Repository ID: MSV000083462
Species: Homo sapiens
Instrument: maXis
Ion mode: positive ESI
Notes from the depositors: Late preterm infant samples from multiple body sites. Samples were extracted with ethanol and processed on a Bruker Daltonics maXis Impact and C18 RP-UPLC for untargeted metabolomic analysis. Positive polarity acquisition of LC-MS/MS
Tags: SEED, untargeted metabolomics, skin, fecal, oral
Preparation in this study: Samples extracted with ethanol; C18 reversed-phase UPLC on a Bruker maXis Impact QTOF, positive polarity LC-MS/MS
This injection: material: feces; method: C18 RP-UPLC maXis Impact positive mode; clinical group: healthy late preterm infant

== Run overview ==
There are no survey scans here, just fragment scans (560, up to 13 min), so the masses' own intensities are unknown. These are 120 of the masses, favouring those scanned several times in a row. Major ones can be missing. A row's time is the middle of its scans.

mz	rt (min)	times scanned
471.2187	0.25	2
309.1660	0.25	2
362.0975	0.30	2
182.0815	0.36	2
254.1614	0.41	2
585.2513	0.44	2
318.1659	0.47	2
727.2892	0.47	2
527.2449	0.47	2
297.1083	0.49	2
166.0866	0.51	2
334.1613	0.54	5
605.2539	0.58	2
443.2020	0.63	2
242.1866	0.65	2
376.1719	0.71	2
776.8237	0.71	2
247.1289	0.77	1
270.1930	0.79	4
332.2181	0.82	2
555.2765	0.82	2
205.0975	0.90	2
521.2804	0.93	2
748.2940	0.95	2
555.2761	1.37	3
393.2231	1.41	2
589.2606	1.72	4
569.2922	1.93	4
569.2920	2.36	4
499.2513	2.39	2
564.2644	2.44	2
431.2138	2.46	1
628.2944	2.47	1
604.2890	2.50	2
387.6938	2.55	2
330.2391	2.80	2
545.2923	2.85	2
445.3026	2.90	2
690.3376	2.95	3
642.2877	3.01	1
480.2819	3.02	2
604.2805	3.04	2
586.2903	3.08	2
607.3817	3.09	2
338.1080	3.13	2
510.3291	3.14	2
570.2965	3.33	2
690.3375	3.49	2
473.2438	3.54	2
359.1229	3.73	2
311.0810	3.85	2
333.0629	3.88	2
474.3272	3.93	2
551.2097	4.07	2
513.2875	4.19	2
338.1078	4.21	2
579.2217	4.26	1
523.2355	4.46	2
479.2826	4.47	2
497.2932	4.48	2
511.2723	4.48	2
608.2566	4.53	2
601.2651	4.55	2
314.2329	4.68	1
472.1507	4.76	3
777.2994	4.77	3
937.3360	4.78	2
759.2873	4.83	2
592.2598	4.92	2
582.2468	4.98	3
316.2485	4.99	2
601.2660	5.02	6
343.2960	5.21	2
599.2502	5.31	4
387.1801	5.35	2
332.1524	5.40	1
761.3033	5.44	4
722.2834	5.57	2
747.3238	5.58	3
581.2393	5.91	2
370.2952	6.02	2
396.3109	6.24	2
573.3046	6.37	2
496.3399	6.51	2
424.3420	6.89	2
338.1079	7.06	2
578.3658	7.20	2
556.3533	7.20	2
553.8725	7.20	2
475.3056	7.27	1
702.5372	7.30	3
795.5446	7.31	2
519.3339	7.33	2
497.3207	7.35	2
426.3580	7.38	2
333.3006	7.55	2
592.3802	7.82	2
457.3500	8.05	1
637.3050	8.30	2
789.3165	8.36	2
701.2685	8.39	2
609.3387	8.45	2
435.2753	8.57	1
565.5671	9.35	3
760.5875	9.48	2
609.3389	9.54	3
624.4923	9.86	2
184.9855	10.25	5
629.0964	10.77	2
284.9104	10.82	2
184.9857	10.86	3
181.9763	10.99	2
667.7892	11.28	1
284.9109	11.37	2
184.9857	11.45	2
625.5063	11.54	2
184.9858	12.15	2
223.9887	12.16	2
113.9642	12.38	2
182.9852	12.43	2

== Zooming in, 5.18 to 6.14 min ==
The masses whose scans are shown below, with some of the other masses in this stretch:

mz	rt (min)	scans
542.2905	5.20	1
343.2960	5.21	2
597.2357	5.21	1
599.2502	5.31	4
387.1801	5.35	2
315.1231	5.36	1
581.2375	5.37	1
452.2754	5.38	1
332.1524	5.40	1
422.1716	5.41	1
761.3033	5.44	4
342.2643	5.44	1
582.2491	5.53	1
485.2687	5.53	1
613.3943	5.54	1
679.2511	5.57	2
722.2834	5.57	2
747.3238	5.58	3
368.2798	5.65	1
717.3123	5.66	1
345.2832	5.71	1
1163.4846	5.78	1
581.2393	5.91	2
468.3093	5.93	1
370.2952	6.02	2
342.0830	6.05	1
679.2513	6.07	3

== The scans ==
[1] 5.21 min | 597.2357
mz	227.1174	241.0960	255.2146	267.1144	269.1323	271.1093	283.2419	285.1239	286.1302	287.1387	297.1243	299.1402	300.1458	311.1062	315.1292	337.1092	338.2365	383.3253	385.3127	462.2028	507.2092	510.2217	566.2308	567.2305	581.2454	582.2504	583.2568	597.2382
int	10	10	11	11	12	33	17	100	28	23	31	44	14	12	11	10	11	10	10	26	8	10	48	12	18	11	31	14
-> C33H33N4O7+; most likely C33H32N4O7 as [M+H]+. No structure assigned. This scan alone may not settle the call.
Peak assignments:
m/z 597.2382 C33H33N4O7+ (precursor)
m/z 567.2305 C32H31N4O6+ (CH2O lost)
m/z 315.1292 C12H19N4O6+
m/z 299.1402 C17H19N2O3+
m/z 297.1243 C17H17N2O3+
m/z 285.1239 C16H17N2O3+
m/z 267.1144 C16H15N2O2+
m/z 227.1174 C14H15N2O+

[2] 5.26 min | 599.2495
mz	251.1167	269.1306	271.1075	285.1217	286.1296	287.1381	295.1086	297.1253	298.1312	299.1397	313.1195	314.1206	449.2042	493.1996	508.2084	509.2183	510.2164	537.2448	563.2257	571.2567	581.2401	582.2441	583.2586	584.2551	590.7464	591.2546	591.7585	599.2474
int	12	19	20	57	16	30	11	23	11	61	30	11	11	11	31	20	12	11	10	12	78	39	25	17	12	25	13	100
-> Ion formula probably C33H35N4O7+. This scan alone may not settle the call.
Peak assignments:
m/z 599.2474 C33H35N4O7+ (precursor)
m/z 581.2401 C33H33N4O6+ (H2O lost)
m/z 571.2567 C32H35N4O6+ (CO lost)
m/z 563.2257 C33H31N4O5+ (2 H2O lost)
m/z 509.2183 C30H29N4O4+ (C3H6O3 lost)
m/z 299.1397 C17H19N2O3+
m/z 295.1086 C17H15N2O3+
m/z 286.1296 C13H20NO6+

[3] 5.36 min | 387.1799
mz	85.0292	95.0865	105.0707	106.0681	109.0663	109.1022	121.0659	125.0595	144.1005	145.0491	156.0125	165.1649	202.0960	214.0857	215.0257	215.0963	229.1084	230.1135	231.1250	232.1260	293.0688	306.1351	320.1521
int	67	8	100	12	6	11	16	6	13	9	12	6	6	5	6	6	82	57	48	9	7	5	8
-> Ion formula probably C22H27O6+.
Ranked candidates for C22H26O6 [M+H]+:
Cc1ccc(C2OC3COC(c4ccc(C)cc4)OC3C(C(O)CO)O2)cc1 48%
something else 52%
Peak assignments:
m/z 231.1250 C11H19O5+
m/z 229.1084 C11H17O5+
m/z 165.1649 C12H21+
m/z 145.0491 C6H9O4+
m/z 125.0595 C7H9O2+
m/z 121.0659 C8H9O+
m/z 109.1022 C8H13+
m/z 109.0663 C7H9O+
m/z 105.0707 C8H9+
m/z 95.0865 C7H11+
m/z 85.0292 C4H5O2+

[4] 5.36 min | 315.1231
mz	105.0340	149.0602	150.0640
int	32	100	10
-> [M+H]+ of C18H18O5; best candidate, uncertain: Diethylene glycol dibenzoate, O=C(OCCOCCOC(=O)c1ccccc1)c1ccccc1.
Ranked candidates for C18H18O5 [M+H]+:
Diethylene glycol dibenzoate, O=C(OCCOCCOC(=O)c1ccccc1)c1ccccc1 56%
something else 44%
Peak assignments:
m/z 149.0602 C9H9O2+
m/z 105.0340 C7H5O+

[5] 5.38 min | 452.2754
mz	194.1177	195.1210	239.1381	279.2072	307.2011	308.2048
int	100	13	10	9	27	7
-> Tentative formulas, best first: C23H38N3O6+ 0.20; C21H43NO7P+ 0.18. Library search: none.

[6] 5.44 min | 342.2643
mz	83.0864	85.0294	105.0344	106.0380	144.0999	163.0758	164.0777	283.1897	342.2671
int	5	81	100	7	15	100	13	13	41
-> A weak lead: CAR 12:1, C19H36NO4, [M]+. This scan alone may not settle the call.
Peak assignments:
m/z 342.2671 C19H36NO4+ (precursor)
m/z 283.1897 C16H27O4+ (C3H9N lost)
m/z 163.0758 C10H11O2+
m/z 105.0344 C7H5O+
m/z 85.0294 C4H5O2+
m/z 83.0864 C6H11+

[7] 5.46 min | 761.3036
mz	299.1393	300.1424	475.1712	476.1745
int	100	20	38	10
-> Tentatively Bilirubin glucuronide, C=CC1=C(C)C(=Cc2[nH]c(Cc3[nH]c(C=C4NC(=O)C(C)=C4C=C)c(C)c3CCC(=O)O)c(CCC(=O)OC3OC(C(=O)O)C(O)C(O)C3O)c2C)NC1=O or a related isomer (C39H44N4O12, [M+H]+). Likely class: Tetrapyrroles and derivatives.
Ranked candidates for C39H44N4O12 [M+H]+:
Bilirubin glucuronide, C=CC1=C(C)C(=Cc2[nH]c(Cc3[nH]c(C=C4NC(=O)C(C)=C4C=C)c(C)c3CCC(=O)O)c(CCC(=O)OC3OC(C(=O)O)C(O)C(O)C3O)c2C)NC1=O 23%
mono(glucosyluronic acid)bilirubin, C=CC1=C(C)C(=Cc2[nH]c(Cc3[nH]c(C=C4NC(=O)C(C)=C4C=C)c(C)c3CCC(=O)OC3OC(C(=O)O)C(O)C(O)C3O)c(CCC(=O)O)c2C)NC1=O 21%
C=CC1=C(C)C(=Cc2[nH]c(Cc3[nH]c(C=C4NC(=O)C(C)=C4C=C)c(C)c3CCC(=O)O)c(CCC(=O)OC3C(O)C(O)OC(C(=O)O)C3O)c2C)NC1=O 3%
C=CC1=C(C)C(=Cc2[nH]c(Cc3[nH]c(C=C4NC(=O)C(C)=C4C=C)c(C)c3CCC(=O)O)c(CCC(=O)OC3C(O)OC(C(=O)O)C(O)C3O)c2C)NC1=O 3%
something else 50%

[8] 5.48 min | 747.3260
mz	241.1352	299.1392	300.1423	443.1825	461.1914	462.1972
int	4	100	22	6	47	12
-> Tentatively C=CC1=C(C)C(=Cc2[nH]c(Cc3[nH]c(C=C4NC(=O)C(C)=C4C=C)c(C)c3CCC(=O)OCC3OC(O)C(O)C(O)C3O)c(CCC(=O)O)c2C)NC1=O or a related isomer (C39H46N4O11, [M+H]+).
Ranked candidates for C39H46N4O11 [M+H]+:
C=CC1=C(C)C(=Cc2[nH]c(Cc3[nH]c(C=C4NC(=O)C(C)=C4C=C)c(C)c3CCC(=O)OCC3OC(O)C(O)C(O)C3O)c(CCC(=O)O)c2C)NC1=O 8%
C=CC1=C(C)C(=Cc2[nH]c(Cc3[nH]c(C=C4NC(=O)C(C)=C4C=C)c(C)c3CCC(=O)O)c(CCC(=O)OC3OC(CO)C(O)C(O)C3O)c2C)NC1=O 8%
C=CC1=C(C)C(=Cc2[nH]c(Cc3[nH]c(C=C4NC(=O)C(C)=C4C=C)c(C)c3CCC(=O)O)c(CCC(=O)OC3C(O)OC(CO)C(O)C3O)c2C)NC1=O (in silico) 3%
something else 81%
Peak assignments:
m/z 241.1352 C15H17N2O+

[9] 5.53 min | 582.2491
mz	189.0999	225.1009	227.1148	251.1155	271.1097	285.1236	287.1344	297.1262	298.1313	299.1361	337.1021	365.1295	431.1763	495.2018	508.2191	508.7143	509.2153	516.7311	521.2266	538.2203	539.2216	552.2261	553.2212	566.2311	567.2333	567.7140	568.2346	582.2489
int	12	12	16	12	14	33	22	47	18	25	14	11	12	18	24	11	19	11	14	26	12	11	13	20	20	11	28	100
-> Tentative formulas, best first: C35H36NO7+ 0.15. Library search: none.

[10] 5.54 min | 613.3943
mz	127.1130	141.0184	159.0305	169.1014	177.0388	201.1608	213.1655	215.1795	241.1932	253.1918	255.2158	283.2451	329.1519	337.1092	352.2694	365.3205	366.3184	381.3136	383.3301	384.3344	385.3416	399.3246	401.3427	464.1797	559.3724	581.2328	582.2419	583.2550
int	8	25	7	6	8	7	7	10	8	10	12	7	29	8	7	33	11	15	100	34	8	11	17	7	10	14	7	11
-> Tentatively cholestane-3,7,12,25-tetrol-3-glucuronide, CC(CCCC(C)(C)O)C1CCC2C3C(O)CC4CC(OC5OC(C(=O)O)C(O)C(O)C5O)CCC4(C)C3CC(O)C12C or a related isomer (C33H56O10, [M+H]+). Likely class: Steroids and steroid derivatives.
Ranked candidates for C33H56O10 [M+H]+:
cholestane-3,7,12,25-tetrol-3-glucuronide, CC(CCCC(C)(C)O)C1CCC2C3C(O)CC4CC(OC5OC(C(=O)O)C(O)C(O)C5O)CCC4(C)C3CC(O)C12C 19%
something else 81%
Peak assignments:
m/z 401.3427 C27H45O2+
m/z 399.3246 C27H43O2+
m/z 383.3301 C27H43O+
m/z 329.1519 C23H21O2+
m/z 283.2451 C21H31+
m/z 241.1932 C18H25+
m/z 215.1795 C16H23+
m/z 213.1655 C16H21+
m/z 177.0388 C6H9O6+
m/z 169.1014 C13H13+
m/z 159.0305 C6H7O5+
m/z 141.0184 C6H5O4+
m/z 127.1130 C8H15O+

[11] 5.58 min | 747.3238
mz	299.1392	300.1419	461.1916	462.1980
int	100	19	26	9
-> Tentatively C=CC1=C(C)C(=Cc2[nH]c(Cc3[nH]c(C=C4NC(=O)C(C)=C4C=C)c(C)c3CCC(=O)OCC3OC(O)C(O)C(O)C3O)c(CCC(=O)O)c2C)NC1=O or a related isomer (C39H46N4O11, [M+H]+).
Ranked candidates for C39H46N4O11 [M+H]+:
C=CC1=C(C)C(=Cc2[nH]c(Cc3[nH]c(C=C4NC(=O)C(C)=C4C=C)c(C)c3CCC(=O)OCC3OC(O)C(O)C(O)C3O)c(CCC(=O)O)c2C)NC1=O 8%
C=CC1=C(C)C(=Cc2[nH]c(Cc3[nH]c(C=C4NC(=O)C(C)=C4C=C)c(C)c3CCC(=O)O)c(CCC(=O)OC3OC(CO)C(O)C(O)C3O)c2C)NC1=O 8%
C=CC1=C(C)C(=Cc2[nH]c(Cc3[nH]c(C=C4NC(=O)C(C)=C4C=C)c(C)c3CCC(=O)O)c(CCC(=O)OC3C(O)OC(CO)C(O)C3O)c2C)NC1=O (in silico) 3%
something else 81%

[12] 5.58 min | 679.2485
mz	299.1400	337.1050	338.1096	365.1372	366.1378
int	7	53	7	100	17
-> Tentative formulas, best first: C38H40NaO10+ 0.17. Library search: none.

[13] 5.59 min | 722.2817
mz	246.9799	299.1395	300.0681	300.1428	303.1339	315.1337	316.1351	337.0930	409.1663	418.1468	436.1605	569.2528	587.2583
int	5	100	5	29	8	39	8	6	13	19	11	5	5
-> Tentative formulas, best first: C38H44NO13+ 0.12. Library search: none.

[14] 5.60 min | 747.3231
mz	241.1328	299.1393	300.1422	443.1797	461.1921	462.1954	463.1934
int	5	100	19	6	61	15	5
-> Tentatively C=CC1=C(C)C(=Cc2[nH]c(Cc3[nH]c(C=C4NC(=O)C(C)=C4C=C)c(C)c3CCC(=O)OCC3OC(O)C(O)C(O)C3O)c(CCC(=O)O)c2C)NC1=O or a related isomer (C39H46N4O11, [M+H]+).
Ranked candidates for C39H46N4O11 [M+H]+:
C=CC1=C(C)C(=Cc2[nH]c(Cc3[nH]c(C=C4NC(=O)C(C)=C4C=C)c(C)c3CCC(=O)OCC3OC(O)C(O)C(O)C3O)c(CCC(=O)O)c2C)NC1=O 8%
C=CC1=C(C)C(=Cc2[nH]c(Cc3[nH]c(C=C4NC(=O)C(C)=C4C=C)c(C)c3CCC(=O)O)c(CCC(=O)OC3OC(CO)C(O)C(O)C3O)c2C)NC1=O 8%
C=CC1=C(C)C(=Cc2[nH]c(Cc3[nH]c(C=C4NC(=O)C(C)=C4C=C)c(C)c3CCC(=O)O)c(CCC(=O)OC3C(O)OC(CO)C(O)C3O)c2C)NC1=O (in silico) 3%
something else 81%

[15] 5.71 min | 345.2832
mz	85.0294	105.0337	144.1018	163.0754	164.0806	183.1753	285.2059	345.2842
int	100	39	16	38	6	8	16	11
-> Ion formula probably C19H38NO4+. What was isolated is the M+1 isotope of that ion.

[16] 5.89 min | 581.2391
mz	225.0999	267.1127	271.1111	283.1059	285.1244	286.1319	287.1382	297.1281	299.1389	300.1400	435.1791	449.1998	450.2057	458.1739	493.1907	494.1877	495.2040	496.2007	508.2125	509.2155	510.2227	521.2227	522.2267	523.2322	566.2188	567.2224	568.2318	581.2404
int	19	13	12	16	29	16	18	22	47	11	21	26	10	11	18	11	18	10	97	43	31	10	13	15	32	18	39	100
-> C33H33N4O6+; most likely C33H32N4O6 as [M+H]+. No structure assigned. Likely class: Tetrapyrroles and derivatives.
Peak assignments:
m/z 581.2404 C33H33N4O6+ (precursor)
m/z 567.2224 C32H31N4O6+ (CH2 lost)
m/z 523.2322 C31H31N4O4+ (C2H2O2 lost)
m/z 521.2227 C31H29N4O4+ (C2H4O2 lost)
m/z 508.2125 C32H30NO5+ (CH3N3O lost)
m/z 495.2040 C29H27N4O4+ (C4H6O2 lost)
m/z 493.1907 C29H25N4O4+ (C4H8O2 lost)
m/z 449.1998 C28H25N4O2+
m/z 297.1281 C22H17O+
m/z 285.1244 C16H17N2O3+
m/z 225.0999 C9H13N4O3+

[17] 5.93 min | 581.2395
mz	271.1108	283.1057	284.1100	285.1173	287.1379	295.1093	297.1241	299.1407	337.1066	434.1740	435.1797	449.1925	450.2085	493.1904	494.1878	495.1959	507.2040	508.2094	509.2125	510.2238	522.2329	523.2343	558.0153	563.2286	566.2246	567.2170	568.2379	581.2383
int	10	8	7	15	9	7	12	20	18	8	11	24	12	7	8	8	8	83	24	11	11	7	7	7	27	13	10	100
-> C33H33N4O6+; most likely C33H32N4O6 as [M+H]+. No structure assigned. Likely class: Tetrapyrroles and derivatives.
Peak assignments:
m/z 581.2383 C33H33N4O6+ (precursor)
m/z 563.2286 C33H31N4O5+ (H2O lost)
m/z 523.2343 C31H31N4O4+ (C2H2O2 lost)
m/z 510.2238 C32H32NO5+ (CHN3O lost)
m/z 508.2094 C32H30NO5+ (CH3N3O lost)
m/z 507.2040 C30H27N4O4+ (C3H6O2 lost)
m/z 495.1959 C30H27N2O5+ (C3H6N2O lost)
m/z 493.1904 C29H25N4O4+ (C4H8O2 lost)
m/z 297.1241 C17H17N2O3+
m/z 284.1100 C20H14NO+

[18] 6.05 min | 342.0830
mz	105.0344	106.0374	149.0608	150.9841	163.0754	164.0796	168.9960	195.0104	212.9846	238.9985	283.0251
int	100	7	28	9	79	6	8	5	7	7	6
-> Tentative formulas, best first: C9H21NNaO9S+ 0.15; C13H17N3O6P+ 0.09. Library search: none.

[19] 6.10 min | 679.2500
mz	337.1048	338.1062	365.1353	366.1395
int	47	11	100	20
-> Tentative formulas, best first: C29H43O18+ 0.09. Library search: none.

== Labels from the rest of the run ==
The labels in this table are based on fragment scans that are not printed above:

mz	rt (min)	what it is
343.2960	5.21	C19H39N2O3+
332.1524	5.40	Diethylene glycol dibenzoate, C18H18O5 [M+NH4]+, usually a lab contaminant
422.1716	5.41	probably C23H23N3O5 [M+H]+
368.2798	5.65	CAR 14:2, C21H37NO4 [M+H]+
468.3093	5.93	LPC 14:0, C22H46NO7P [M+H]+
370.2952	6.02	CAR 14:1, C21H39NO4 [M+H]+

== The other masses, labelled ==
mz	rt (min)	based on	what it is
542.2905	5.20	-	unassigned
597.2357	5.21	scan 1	probably C33H32N4O7 [M+H]+
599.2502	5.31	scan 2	tentatively C33H35N4O7+
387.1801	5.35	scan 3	tentatively C22H27O6+
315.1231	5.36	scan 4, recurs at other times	tentatively Diethylene glycol dibenzoate, C18H18O5 [M+H]+, usually a lab contaminant (perhaps background, or a peak's tail)
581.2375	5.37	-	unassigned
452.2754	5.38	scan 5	unassigned
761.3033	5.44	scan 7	tentatively Bilirubin glucuronide or an isomer, C39H44N4O12 [M+H]+
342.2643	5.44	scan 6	tentatively CAR 12:1, C19H36NO4 [M]+
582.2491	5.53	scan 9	unassigned
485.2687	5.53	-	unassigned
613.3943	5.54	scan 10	tentatively cholestane-3,7,12,25-tetrol-3-glucuronide or an isomer, C33H56O10 [M+H]+
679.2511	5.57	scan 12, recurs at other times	unassigned (perhaps background, or a peak's tail)
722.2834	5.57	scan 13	unassigned
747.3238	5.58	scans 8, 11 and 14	tentatively C=CC1=C(C)C(=Cc2[nH]c(Cc3[nH]c(C=C4NC(=O)C(C)=C4C=C)c(C)c3CCC(=O)OCC3OC(O)C(O)C(O)C3O)c(CCC(=O)O)c2C)NC1=O or an isomer, C39H46N4O11 [M+H]+
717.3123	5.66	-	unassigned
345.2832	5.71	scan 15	perhaps an isotope peak of C19H38NO4+
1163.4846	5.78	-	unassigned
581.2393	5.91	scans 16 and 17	probably C33H32N4O6 [M+H]+
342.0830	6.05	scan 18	unassigned
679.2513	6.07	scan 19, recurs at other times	unassigned (perhaps background, or a peak's tail)